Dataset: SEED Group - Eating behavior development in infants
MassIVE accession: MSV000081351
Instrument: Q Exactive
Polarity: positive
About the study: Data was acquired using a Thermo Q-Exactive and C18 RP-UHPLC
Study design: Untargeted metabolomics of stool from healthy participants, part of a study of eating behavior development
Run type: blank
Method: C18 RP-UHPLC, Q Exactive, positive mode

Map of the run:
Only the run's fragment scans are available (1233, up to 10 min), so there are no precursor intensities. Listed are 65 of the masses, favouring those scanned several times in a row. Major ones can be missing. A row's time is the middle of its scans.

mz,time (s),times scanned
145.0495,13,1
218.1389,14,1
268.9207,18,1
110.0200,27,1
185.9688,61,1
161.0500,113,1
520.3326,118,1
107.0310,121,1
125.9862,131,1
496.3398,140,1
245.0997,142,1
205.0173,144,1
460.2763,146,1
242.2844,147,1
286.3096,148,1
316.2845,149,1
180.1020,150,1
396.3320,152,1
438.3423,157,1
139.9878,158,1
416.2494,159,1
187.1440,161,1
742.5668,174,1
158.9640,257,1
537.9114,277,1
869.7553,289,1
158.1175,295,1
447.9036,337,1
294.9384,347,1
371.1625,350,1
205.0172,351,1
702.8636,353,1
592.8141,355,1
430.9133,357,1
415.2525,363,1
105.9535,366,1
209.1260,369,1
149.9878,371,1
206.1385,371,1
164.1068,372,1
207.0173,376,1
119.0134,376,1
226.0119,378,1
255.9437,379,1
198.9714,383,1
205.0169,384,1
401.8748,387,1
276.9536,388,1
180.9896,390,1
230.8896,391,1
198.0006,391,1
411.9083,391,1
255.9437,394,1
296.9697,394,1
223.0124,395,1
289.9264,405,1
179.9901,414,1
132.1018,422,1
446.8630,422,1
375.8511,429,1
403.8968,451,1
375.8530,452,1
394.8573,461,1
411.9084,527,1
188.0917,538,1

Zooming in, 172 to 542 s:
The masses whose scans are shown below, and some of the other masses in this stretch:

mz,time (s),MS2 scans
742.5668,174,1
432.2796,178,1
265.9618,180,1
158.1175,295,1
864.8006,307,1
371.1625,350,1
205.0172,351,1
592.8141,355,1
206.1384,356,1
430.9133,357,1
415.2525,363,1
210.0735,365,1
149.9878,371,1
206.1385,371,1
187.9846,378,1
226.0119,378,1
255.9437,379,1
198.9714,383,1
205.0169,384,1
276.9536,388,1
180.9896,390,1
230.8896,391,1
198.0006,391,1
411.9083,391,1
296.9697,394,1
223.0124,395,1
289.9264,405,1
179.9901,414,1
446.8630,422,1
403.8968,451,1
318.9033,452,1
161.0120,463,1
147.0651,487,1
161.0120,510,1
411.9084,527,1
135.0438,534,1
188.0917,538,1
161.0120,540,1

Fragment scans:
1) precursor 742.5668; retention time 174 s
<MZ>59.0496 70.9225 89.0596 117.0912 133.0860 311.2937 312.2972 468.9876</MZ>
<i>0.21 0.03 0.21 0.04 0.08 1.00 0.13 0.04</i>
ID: Tentatively CCCCCCCCCCCCCCCCCC(=O)OCCOCCOCCOCCOCCOCCOCCOCCOCCOCCO or a related isomer (C38H76O12, [M+NH4]+).
Peak assignments: 59.0496 C3H7O+; 89.0596 C4H9O2+; 133.0860 C6H13O3+; 311.2937 C20H39O2+

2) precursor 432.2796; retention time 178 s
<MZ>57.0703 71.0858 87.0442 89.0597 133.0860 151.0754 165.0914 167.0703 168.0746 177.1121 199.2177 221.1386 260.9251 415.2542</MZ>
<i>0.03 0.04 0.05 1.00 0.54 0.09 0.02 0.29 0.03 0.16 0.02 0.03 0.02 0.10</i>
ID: Likely Nonaethylene glycol, OCCOCCOCCOCCOCCOCCOCCOCCOCCO (C18H38O10, [M+NH4]+).
Ranked candidates for C18H38O10 [M+NH4]+: Nonaethylene glycol, OCCOCCOCCOCCOCCOCCOCCOCCOCCO 0.85; other 0.15
Peak assignments: 71.0858 C5H11+; 87.0442 C4H7O2+; 89.0597 C4H9O2+ (*CCOCCO); 133.0860 C6H13O3+ (*CCOCCOCCO); 151.0754 C9H11O2+; 167.0703 C9H11O3+; 177.1121 C8H17O4+ (*CCOCCOCCOCCO); 415.2542 C18H39O10+

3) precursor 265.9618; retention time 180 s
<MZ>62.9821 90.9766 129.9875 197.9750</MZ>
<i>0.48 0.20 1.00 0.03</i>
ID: Likely inorganic or metal-containing ion.

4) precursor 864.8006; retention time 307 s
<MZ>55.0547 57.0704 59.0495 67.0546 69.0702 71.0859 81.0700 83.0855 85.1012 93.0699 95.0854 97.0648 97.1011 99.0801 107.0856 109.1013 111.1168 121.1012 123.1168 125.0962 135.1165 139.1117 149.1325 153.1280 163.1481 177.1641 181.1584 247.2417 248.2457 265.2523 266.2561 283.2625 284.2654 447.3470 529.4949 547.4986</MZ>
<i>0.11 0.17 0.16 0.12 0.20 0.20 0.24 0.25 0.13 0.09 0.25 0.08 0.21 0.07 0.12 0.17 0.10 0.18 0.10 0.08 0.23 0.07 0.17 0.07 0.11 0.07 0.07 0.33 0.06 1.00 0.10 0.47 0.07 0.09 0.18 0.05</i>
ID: Tentative composition C54H106NO6+.
Peak assignments: 55.0547 C4H7+; 57.0704 C4H9+; 59.0495 C3H7O+; 67.0546 C5H7+; 69.0702 C5H9+; 71.0859 C5H11+; 81.0700 C6H9+; 83.0855 C6H11+; 85.1012 C6H13+; 93.0699 C7H9+; 95.0854 C7H11+; 97.0648 C6H9O+; 97.1011 C7H13+; 99.0801 C6H11O+; 107.0856 C8H11+; 109.1013 C8H13+; 111.1168 C8H15+; 121.1012 C9H13+; 123.1168 C9H15+; 125.0962 C8H13O+; 135.1165 C10H15+; 139.1117 C9H15O+; 149.1325 C11H17+; 153.1280 C10H17O+; 163.1481 C12H19+; 177.1641 C13H21+; 181.1584 C12H21O+; 247.2417 C18H31+; 265.2523 C18H33O+; 283.2625 C18H35O2+; 447.3470 C28H47O4+

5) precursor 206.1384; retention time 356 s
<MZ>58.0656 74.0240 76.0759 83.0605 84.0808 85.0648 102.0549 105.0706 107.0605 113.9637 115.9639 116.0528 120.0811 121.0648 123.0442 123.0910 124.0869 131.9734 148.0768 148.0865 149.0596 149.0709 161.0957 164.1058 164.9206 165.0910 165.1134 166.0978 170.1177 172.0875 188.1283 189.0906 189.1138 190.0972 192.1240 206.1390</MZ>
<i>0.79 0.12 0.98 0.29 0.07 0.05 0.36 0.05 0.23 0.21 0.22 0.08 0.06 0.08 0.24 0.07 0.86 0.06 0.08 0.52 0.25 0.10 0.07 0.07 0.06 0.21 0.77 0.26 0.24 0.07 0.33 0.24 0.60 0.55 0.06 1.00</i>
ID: Ion formula C9H20NO4+; adduct and structure open.

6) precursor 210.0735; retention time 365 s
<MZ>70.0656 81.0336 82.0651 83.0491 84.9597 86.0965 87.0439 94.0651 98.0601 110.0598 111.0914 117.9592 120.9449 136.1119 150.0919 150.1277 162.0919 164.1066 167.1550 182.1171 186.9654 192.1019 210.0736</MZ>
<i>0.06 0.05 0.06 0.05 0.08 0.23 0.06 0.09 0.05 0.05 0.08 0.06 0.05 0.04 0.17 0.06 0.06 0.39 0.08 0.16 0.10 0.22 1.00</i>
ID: Tentative composition C8H13NNaO4+. Another ion of the same compound would help confirm this.

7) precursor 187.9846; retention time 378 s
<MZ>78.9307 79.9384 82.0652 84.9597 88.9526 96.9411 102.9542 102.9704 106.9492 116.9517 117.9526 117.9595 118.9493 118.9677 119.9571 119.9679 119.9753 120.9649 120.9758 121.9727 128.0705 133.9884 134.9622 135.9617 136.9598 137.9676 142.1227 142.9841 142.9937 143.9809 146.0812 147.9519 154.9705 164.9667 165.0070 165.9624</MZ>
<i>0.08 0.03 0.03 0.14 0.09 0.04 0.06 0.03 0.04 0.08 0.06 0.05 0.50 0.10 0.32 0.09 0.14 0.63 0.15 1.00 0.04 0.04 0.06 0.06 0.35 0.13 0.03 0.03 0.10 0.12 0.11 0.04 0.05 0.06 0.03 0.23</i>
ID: Likely inorganic or metal-containing ion.

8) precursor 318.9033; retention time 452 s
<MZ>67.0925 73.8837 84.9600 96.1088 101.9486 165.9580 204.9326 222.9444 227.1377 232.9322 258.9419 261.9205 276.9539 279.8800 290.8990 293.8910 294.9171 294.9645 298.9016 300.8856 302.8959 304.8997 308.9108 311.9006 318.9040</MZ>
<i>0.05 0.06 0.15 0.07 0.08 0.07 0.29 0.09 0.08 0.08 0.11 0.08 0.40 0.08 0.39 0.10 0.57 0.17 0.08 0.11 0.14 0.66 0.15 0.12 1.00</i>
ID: Likely inorganic or metal-containing ion.

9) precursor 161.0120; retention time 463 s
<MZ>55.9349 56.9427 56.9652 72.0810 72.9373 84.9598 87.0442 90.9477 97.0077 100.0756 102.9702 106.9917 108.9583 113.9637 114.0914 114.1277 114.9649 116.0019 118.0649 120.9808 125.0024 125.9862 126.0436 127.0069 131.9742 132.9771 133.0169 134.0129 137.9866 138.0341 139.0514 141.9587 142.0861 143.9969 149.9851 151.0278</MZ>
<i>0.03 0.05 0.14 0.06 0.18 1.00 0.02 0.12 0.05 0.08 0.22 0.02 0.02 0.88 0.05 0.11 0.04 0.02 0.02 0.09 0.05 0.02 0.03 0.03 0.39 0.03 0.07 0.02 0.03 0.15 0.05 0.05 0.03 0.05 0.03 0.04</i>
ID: Unassigned.

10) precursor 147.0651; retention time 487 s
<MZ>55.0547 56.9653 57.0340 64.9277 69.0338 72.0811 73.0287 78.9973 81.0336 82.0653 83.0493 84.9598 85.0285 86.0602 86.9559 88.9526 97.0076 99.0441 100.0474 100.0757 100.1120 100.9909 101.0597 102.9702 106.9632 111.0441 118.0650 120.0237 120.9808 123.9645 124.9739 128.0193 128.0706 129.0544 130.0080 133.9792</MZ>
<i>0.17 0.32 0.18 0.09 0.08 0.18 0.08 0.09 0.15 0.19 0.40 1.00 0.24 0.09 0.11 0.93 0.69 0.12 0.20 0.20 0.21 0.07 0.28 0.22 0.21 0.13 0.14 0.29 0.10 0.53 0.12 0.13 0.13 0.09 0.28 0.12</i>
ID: Ion C6H11O4+, likely [M+H]+ of C6H10O4; structure open. Some main peaks are unassigned, so the spectrum may be mixed.

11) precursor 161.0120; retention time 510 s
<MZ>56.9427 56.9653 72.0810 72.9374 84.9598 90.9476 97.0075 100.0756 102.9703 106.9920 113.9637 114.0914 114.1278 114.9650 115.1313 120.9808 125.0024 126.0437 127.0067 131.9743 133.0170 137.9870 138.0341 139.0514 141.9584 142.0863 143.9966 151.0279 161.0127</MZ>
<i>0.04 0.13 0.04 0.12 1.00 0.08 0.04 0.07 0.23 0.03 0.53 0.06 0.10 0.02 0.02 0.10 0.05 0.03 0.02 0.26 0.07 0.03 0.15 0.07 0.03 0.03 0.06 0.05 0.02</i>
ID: Unassigned.

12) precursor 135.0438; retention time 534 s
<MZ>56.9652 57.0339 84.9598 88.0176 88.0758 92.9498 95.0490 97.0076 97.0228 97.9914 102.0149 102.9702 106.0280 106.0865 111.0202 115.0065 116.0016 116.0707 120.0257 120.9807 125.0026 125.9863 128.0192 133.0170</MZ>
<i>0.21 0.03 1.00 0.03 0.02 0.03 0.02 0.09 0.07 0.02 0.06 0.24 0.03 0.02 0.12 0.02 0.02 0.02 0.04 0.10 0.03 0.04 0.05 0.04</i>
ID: Ion formula C8H7O2+; adduct and structure open. Possibly formed in the source. Some main peaks are unassigned, so the spectrum may be mixed.

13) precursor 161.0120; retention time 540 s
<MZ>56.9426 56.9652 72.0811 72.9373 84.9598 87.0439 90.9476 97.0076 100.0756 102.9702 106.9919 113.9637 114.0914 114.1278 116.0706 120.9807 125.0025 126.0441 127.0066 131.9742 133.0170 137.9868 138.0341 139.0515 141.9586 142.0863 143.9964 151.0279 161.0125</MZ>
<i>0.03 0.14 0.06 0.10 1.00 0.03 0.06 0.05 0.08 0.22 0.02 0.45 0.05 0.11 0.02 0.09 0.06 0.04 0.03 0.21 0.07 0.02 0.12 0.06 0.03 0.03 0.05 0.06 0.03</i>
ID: Not annotated.

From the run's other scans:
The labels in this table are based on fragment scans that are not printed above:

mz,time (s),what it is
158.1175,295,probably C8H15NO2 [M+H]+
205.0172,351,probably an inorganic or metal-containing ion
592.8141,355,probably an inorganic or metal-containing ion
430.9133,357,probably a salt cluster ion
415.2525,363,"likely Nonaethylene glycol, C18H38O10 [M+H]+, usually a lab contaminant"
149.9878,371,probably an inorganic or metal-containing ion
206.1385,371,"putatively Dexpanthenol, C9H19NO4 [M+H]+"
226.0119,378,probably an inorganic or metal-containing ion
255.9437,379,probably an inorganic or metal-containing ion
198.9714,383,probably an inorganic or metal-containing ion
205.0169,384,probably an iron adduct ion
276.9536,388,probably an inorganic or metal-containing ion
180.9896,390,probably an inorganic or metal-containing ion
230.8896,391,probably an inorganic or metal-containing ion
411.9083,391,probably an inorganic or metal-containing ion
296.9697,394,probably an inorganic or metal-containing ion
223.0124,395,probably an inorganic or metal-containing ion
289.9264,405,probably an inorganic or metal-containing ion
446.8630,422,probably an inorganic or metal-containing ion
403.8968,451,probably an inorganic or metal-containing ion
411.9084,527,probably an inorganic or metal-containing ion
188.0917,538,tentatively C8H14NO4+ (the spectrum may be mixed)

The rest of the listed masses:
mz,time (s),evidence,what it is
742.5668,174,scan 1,"tentatively CCCCCCCCCCCCCCCCCC(=O)OCCOCCOCCOCCOCCOCCOCCOCCOCCOCCO or an isomer, C38H76O12 [M+NH4]+, usually a lab contaminant"
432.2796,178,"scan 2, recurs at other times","likely Nonaethylene glycol, C18H38O10 [M+NH4]+, usually a lab contaminant (perhaps background, or a peak's tail)"
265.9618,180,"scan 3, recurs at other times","probably an inorganic or metal-containing ion (perhaps background, or a peak's tail)"
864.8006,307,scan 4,tentatively C54H106NO6+
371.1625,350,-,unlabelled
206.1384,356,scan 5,probably C9H20NO4+
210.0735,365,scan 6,tentatively C8H13NNaO4+
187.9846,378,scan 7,probably an inorganic or metal-containing ion
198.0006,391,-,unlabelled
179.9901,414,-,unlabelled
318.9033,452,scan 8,probably an inorganic or metal-containing ion
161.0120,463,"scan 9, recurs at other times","unlabelled (perhaps background, or a peak's tail)"
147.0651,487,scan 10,probably C6H10O4 [M+H]+ (the spectrum may be mixed)
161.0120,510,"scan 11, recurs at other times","unlabelled (perhaps background, or a peak's tail)"
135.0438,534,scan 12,probably C8H7O2+ (the spectrum may be mixed)
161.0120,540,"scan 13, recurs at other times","unlabelled (perhaps background, or a peak's tail)"